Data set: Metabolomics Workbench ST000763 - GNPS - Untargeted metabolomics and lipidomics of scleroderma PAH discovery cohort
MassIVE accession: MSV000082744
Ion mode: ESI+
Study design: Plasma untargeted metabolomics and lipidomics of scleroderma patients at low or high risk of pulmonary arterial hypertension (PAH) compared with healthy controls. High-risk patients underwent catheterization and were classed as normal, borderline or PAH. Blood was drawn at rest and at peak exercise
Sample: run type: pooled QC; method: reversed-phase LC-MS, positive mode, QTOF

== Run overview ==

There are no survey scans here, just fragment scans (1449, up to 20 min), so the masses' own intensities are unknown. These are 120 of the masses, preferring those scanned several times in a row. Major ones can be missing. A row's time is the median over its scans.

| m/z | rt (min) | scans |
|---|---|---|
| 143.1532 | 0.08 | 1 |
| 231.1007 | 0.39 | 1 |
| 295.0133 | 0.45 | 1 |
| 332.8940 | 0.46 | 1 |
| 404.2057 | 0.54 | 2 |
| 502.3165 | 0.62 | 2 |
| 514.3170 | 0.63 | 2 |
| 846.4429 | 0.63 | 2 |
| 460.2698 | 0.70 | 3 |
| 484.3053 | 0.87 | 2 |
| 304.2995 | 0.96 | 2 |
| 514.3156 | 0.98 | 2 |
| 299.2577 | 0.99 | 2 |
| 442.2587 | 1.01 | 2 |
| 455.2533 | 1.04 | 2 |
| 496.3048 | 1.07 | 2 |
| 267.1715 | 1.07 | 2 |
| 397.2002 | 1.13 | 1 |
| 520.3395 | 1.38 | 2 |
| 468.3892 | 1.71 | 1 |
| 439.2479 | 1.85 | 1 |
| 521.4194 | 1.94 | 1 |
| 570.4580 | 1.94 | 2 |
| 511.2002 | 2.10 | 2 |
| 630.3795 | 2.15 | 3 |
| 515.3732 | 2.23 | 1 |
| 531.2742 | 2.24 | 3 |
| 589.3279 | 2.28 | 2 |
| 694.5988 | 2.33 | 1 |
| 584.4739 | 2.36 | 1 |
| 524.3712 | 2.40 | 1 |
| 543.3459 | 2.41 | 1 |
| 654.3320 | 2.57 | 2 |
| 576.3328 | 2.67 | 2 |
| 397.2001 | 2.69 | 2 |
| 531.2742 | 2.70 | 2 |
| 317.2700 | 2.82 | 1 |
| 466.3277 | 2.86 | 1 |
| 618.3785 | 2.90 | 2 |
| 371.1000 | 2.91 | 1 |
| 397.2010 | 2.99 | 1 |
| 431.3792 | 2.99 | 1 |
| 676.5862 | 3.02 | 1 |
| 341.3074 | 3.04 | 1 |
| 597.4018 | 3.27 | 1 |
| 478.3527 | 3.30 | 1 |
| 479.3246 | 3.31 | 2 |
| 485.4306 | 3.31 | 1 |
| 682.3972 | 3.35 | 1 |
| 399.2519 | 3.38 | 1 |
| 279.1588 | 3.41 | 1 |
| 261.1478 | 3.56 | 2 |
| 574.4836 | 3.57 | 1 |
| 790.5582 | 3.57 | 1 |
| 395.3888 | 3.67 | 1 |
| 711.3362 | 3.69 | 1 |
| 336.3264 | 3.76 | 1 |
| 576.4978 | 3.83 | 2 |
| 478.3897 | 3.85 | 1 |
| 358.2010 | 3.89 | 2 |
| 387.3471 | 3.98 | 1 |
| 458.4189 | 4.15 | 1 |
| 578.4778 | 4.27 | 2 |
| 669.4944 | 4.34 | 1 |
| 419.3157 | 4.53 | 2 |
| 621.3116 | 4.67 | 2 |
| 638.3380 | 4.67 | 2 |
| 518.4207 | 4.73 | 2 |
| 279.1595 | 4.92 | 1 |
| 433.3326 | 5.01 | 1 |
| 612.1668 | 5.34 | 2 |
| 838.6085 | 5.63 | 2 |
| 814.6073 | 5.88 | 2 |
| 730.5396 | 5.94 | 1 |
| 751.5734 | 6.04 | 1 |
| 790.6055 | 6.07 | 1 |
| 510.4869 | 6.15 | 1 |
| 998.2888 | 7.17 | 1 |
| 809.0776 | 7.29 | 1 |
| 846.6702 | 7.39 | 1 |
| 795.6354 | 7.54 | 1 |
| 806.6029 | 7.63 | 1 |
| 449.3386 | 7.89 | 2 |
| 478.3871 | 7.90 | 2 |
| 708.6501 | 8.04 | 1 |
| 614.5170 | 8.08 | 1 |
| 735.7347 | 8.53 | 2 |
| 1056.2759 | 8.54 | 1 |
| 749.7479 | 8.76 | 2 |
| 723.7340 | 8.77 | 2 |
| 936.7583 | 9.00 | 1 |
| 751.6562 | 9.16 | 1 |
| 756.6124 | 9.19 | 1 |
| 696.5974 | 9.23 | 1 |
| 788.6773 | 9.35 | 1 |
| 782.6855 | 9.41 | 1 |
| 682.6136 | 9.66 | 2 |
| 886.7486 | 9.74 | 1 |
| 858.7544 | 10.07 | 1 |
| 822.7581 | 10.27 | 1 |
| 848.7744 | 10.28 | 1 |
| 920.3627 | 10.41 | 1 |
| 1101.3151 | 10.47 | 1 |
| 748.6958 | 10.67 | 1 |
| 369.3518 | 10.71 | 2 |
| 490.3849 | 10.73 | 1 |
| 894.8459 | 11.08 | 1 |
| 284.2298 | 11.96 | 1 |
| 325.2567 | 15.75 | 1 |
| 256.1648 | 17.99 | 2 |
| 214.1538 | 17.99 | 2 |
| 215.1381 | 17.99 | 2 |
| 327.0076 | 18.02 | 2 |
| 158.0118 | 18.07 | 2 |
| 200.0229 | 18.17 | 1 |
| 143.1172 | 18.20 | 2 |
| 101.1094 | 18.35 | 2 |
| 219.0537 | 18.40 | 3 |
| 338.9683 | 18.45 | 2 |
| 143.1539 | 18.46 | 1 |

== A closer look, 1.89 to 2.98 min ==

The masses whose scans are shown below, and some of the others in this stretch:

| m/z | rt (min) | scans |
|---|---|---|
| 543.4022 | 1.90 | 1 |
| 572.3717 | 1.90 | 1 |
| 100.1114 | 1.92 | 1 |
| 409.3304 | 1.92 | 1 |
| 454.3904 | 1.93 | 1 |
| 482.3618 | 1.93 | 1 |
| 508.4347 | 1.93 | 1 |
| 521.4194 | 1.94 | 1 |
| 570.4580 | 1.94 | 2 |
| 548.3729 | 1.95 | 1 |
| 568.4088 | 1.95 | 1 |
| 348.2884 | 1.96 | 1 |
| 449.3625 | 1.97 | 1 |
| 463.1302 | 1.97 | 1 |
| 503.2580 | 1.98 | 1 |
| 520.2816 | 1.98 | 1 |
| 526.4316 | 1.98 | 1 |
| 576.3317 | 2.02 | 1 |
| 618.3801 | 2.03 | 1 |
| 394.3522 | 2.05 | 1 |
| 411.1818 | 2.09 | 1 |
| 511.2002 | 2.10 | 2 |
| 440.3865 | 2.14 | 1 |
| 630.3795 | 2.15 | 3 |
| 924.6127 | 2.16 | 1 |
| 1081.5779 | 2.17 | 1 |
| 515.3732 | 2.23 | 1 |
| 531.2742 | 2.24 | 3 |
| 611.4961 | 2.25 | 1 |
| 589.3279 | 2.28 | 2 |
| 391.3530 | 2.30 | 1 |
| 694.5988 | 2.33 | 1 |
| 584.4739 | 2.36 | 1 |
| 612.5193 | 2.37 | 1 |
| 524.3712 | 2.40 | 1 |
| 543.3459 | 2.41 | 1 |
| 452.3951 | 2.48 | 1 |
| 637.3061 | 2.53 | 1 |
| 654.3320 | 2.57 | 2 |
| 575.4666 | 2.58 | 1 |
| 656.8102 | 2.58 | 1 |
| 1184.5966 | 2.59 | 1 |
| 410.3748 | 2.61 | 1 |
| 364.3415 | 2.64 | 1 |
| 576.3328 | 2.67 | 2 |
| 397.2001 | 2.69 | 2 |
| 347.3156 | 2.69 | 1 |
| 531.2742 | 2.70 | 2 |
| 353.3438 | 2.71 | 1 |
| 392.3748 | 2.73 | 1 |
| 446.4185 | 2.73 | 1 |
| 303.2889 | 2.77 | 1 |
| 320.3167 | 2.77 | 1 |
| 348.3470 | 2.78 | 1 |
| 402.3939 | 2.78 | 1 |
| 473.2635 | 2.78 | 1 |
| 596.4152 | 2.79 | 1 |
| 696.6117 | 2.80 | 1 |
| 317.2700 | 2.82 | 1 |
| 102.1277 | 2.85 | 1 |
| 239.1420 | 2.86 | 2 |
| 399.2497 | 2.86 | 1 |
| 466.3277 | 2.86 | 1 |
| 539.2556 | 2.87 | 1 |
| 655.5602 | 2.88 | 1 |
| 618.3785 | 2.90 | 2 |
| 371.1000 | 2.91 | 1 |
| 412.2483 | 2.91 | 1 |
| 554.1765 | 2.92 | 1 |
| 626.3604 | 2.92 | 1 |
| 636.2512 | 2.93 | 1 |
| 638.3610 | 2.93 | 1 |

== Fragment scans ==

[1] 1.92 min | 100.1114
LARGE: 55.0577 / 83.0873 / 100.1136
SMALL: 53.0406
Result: Ion formula probably C6H14N+. A better scan would help confirm this.

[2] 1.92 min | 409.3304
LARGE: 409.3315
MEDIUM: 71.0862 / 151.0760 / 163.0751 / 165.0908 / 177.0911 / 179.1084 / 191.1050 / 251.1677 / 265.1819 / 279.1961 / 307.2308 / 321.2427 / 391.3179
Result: Ion formula probably C25H45O4+. A better scan would help confirm this.
Assigned peaks:
  71.0862 C5H11+
  151.0760 C9H11O2+
  163.0751 C10H11O2+
  165.0908 C10H13O2+
  177.0911 C11H13O2+
  265.1819 C16H25O3+
  279.1961 C17H27O3+
  321.2427 C20H33O3+
  409.3315 C25H45O4+ (precursor)

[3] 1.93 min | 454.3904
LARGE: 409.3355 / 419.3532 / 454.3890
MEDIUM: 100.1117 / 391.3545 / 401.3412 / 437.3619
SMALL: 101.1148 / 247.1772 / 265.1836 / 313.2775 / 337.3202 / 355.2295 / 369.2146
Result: Neutral losses: NH3 to 437.3619, H2O + NH3 to 419.3532. By mass alone: 100.1117 C6H14N+.

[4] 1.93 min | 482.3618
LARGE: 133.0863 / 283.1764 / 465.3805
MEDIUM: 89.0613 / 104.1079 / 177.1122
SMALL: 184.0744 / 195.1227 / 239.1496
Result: Ion formula probably C24H53NO6P+.

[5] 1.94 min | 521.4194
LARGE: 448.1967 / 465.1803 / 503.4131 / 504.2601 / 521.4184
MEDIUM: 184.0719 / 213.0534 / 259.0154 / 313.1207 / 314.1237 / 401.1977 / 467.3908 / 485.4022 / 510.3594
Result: Ion formula probably C32H57O5+. Much of the strong signal is not assigned to this ion.

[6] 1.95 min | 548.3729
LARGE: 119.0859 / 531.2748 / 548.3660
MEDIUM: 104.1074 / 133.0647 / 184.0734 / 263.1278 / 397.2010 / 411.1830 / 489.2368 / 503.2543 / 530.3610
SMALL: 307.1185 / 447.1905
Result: By mass alone: 119.0859 C9H11+, 104.1074 C5H14NO+.

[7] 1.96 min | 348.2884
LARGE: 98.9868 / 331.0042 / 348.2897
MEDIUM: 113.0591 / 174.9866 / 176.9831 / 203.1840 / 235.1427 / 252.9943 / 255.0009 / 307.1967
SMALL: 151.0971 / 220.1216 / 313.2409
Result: Ion formula probably C22H38NO2+. A better scan would help confirm this.

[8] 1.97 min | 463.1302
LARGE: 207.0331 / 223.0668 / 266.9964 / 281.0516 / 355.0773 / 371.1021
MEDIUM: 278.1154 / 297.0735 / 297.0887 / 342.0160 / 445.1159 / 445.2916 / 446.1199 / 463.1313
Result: Reads as siloxane background ion.

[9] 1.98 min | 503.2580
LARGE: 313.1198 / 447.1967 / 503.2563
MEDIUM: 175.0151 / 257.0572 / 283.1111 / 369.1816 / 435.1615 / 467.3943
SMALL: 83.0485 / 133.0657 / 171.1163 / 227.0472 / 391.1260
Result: Candidate ion formulas, none certain: C27H39N2O5S+, score 0.08. Neutral losses: C4H8 to 447.1967.

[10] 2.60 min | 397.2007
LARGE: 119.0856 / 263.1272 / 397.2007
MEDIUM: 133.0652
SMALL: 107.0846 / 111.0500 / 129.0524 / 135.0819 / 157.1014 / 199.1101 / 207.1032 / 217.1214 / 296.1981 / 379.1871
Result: Ion formula C24H29O5+; adduct and structure open.
Assigned peaks:
  119.0856 C9H11+
  133.0652 C9H9O+
  157.1014 C12H13+
  207.1032 C12H15O3+
  217.1214 C14H17O2+
  263.1272 C15H19O4+
  397.2007 C24H29O5+ (precursor)
Candidates for C24H30O6 [M+H-H2O]+, with the chance of each:
  Dimethyldibenzylidene sorbitol, Cc1ccc(C2OC3COC(c4ccc(C)c(C)c4)OC3C(C(O)CO)O2)cc1C, p=21%
  Cc1ccc(C)c(C2OC3COC(c4cc(C)ccc4C)OC3C(C(O)CO)O2)c1, p=4%
  something else, p=75%

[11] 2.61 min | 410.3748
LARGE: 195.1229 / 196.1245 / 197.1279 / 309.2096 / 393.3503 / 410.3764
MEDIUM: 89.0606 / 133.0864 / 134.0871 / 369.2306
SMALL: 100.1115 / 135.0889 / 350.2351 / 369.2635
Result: Ion formula probably C22H50NO5+. The selected precursor is its M+2 isotope peak.

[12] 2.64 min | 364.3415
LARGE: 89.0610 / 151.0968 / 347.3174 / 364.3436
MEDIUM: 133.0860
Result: [M+NH4]+ of C20H42O4; probably 2-[2-(2-tetradecoxyethoxy)ethoxy]ethanol, CCCCCCCCCCCCCCOCCOCCOCCO or a near isomer.
Assigned peaks:
  151.0968 C6H15O4+
  347.3174 C20H43O4+
  364.3436 C20H46NO4+ (precursor)

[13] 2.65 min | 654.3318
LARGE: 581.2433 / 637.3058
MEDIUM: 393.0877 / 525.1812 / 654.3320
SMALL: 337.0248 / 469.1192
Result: [M+NH4]+ of C33H50O8P2; best candidate, uncertain: CC(C)(C)c1ccc(OP2(=O)OCC3(CO2)COP(=O)(Oc2ccc(C(C)(C)C)cc2C(C)(C)C)OC3)c(C(C)(C)C)c1.
Assigned peaks:
  393.0877 C15H23O8P2+
  525.1812 C25H35O8P2+
  581.2433 C29H43O8P2+
  637.3058 C33H51O8P2+
  654.3320 C33H54NO8P2+ (precursor)
Candidates for C33H50O8P2 [M+NH4]+, with the chance of each:
  CC(C)(C)c1ccc(OP2(=O)OCC3(CO2)COP(=O)(Oc2ccc(C(C)(C)C)cc2C(C)(C)C)OC3)c(C(C)(C)C)c1, p=63%
  something else, p=37%

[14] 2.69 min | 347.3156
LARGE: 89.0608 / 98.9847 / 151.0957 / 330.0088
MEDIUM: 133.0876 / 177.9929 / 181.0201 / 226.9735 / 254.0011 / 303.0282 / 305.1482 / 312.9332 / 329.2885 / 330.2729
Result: Comes out with scan 12, and the two masses fit one molecule, C20H42O4, as [M+NH4]+ there and [M+H]+ here. The ion is then C20H43O4+.
Assigned peaks:
  151.0957 C6H15O4+

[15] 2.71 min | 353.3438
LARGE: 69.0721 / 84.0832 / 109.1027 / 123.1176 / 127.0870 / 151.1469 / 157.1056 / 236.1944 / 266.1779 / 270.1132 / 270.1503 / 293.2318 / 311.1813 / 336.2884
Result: Ion formula probably C23H45O2+. A better scan would help confirm this.

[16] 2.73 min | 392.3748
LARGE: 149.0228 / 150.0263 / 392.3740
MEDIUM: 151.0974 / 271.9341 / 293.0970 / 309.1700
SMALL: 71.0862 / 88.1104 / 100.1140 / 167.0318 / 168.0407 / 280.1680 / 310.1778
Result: By mass alone: 71.0862 C5H11+.

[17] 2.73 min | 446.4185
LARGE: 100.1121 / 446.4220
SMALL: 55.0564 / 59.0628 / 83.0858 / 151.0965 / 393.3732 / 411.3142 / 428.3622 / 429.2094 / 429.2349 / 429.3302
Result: Candidate ion formulas, none certain: C26H56NO4+, score 0.10. By mass alone: 100.1121 C6H14N+, 83.0858 C6H11+.

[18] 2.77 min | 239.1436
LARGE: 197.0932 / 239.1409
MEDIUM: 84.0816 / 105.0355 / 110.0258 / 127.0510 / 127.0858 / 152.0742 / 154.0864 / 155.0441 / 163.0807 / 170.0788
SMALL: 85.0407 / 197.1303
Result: No annotation.

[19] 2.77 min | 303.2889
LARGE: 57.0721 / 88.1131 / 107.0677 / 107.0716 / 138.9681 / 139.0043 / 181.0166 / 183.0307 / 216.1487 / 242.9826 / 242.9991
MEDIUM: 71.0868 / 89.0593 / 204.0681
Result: By mass alone: 89.0593 C4H9O2+, 88.1131 C5H14N+.

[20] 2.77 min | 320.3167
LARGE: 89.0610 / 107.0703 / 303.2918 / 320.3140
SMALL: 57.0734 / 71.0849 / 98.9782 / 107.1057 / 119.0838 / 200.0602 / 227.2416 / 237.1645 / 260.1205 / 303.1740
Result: Neutral losses: NH3 to 303.2918. By mass alone: 107.0703 C4H11O3+.

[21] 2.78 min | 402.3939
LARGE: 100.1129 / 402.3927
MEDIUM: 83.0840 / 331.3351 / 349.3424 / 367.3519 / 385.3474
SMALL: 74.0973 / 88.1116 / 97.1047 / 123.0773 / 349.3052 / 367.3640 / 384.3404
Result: Ion formula C24H52NO3+; adduct and structure open. A better scan would help confirm this.
Assigned peaks:
  100.1129 C6H14N+
  331.3351 C24H43+
  402.3927 C24H52NO3+ (precursor)

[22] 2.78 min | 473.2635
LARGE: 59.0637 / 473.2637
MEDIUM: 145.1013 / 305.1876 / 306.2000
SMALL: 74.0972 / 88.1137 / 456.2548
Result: By mass alone: 145.1013 C11H13+, 74.0972 C4H12N+.

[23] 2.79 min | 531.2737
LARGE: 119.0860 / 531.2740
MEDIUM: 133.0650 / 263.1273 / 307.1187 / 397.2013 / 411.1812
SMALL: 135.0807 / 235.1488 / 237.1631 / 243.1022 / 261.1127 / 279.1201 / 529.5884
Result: Candidate ion formulas, none certain: C26H44O9P+, score 0.35; C33H39O6+, score 0.26. By mass alone: 119.0860 C9H11+.

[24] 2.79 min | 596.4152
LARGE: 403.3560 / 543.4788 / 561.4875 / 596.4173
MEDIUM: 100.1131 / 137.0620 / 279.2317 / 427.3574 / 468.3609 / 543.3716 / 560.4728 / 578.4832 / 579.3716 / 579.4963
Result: C33H58NO8+; most likely C33H54O8 as [M+NH4]+. No structure assigned.

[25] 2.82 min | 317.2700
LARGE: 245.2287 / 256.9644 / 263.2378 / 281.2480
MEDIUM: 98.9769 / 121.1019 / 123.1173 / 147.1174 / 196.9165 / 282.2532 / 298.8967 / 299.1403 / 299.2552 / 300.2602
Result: Ion formula C18H37O4+; adduct and structure open.

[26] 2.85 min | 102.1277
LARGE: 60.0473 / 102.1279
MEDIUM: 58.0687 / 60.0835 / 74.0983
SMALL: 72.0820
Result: Ion formula probably C6H16N+.

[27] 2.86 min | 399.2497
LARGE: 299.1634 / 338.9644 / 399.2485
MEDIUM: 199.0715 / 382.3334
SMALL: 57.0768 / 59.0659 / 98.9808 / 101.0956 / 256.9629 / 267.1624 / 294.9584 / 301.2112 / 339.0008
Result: Ion formula C18H40O7P+; adduct and structure open. A better scan would help confirm this.

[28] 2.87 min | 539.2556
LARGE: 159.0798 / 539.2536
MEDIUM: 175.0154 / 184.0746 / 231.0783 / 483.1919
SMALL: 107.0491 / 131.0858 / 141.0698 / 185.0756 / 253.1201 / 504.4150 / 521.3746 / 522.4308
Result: Neutral losses: C4H8 to 483.1919. By mass alone: 141.0698 C11H9+, 131.0858 C10H11+.

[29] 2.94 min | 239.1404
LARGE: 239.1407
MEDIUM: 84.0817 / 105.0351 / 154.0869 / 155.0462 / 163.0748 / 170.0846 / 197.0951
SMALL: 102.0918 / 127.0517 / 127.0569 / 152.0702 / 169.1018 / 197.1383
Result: By mass alone: 169.1018 C13H13+, 154.0869 C8H12NO2+, 102.0918 C5H12NO+, 84.0817 C5H10N+.

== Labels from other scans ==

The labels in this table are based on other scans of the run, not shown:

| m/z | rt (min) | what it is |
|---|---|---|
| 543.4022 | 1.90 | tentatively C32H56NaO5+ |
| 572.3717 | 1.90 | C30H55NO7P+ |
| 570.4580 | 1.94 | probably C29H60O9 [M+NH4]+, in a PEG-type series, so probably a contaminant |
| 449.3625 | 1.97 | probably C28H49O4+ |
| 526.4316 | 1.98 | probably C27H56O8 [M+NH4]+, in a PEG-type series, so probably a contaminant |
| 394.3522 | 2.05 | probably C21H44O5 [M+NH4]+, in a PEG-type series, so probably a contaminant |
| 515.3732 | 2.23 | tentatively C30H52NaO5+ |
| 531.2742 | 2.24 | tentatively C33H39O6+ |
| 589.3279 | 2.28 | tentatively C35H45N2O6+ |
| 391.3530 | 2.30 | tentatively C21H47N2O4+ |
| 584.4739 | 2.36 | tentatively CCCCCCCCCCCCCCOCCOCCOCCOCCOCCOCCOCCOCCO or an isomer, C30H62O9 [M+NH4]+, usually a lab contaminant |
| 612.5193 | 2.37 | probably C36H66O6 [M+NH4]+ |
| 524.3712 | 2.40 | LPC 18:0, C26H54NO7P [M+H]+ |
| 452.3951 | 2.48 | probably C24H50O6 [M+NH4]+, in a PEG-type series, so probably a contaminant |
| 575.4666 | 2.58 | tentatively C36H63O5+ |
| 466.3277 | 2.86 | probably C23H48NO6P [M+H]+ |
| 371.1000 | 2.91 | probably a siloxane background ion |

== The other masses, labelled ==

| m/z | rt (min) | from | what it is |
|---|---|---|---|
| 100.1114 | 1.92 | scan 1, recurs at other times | tentatively C6H14N+ (perhaps background, or a peak's tail) |
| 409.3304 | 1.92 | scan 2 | tentatively C25H45O4+ |
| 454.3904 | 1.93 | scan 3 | unknown |
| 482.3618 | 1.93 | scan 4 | tentatively C24H53NO6P+ |
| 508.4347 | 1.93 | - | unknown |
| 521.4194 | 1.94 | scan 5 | tentatively C32H57O5+ (the spectrum may be mixed) |
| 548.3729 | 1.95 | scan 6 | unknown |
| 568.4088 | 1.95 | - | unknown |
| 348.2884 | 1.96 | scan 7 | tentatively C22H38NO2+ |
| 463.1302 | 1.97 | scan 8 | probably a siloxane background ion |
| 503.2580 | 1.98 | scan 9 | unknown |
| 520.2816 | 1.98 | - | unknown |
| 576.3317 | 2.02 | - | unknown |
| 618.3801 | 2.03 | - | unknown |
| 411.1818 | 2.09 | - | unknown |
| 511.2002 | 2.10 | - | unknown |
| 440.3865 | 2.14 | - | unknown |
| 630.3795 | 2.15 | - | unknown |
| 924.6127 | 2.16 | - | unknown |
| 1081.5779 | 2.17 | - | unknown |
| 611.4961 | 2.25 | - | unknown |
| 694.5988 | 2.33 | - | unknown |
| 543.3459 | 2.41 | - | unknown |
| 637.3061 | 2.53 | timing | probably [M+H]+ of the molecule that gives 654.3320 (C33H50O8P2), usually a lab contaminant |
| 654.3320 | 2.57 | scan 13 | tentatively CC(C)(C)c1ccc(OP2(=O)OCC3(CO2)COP(=O)(Oc2ccc(C(C)(C)C)cc2C(C)(C)C)OC3)c(C(C)(C)C)c1, C33H50O8P2 [M+NH4]+, usually a lab contaminant |
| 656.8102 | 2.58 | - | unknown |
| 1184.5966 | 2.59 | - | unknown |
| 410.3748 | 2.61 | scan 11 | perhaps an isotope peak of C22H50NO5+ |
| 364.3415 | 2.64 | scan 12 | likely 2-[2-(2-tetradecoxyethoxy)ethoxy]ethanol or an isomer, C20H42O4 [M+NH4]+, usually a lab contaminant |
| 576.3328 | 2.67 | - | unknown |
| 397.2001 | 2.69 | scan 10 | C24H29O5+ |
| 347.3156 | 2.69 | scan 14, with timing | probably [M+H]+ of the molecule that gives 364.3415 (likely 2-[2-(2-tetradecoxyethoxy)ethoxy]ethanol or an isomer), usually a lab contaminant |
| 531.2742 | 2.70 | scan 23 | unknown |
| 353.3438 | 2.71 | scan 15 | tentatively C23H45O2+ |
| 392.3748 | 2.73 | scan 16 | unknown |
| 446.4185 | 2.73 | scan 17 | unknown |
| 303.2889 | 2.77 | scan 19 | unknown |
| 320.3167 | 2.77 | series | likely a PEG-type polymer or detergent, one of a series with steps of C2H4O |
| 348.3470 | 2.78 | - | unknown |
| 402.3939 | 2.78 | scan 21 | probably C24H52NO3+ |
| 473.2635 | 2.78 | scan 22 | unknown |
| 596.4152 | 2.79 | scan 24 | probably C33H54O8 [M+NH4]+ |
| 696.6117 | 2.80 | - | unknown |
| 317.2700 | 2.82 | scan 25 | probably C18H37O4+ |
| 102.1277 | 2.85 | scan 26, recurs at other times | tentatively C6H16N+ (perhaps background, or a peak's tail) |
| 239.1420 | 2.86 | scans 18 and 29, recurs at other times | unknown (perhaps background, or a peak's tail) |
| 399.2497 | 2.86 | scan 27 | probably C18H40O7P+ |
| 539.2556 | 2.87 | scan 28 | unknown |
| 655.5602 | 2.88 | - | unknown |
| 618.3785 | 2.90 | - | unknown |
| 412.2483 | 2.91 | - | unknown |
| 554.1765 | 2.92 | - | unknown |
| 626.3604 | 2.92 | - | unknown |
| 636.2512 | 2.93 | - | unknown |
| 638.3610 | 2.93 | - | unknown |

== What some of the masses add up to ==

- At 2.57 min, 2 masses probably come from one molecule, tentatively CC(C)(C)c1ccc(OP2(=O)OCC3(CO2)COP(=O)(Oc2ccc(C(C)(C)C)cc2C(C)(C)C)OC3)c(C(C)(C)C)c1 (C33H50O8P2), usually a lab contaminant: 654.3320 [M+NH4]+ and 637.3061 [M+H]+.
- At 2.64 min, 2 masses probably come from one molecule, likely 2-[2-(2-tetradecoxyethoxy)ethoxy]ethanol or an isomer (C20H42O4), usually a lab contaminant: 364.3415 [M+NH4]+ and 347.3156 [M+H]+.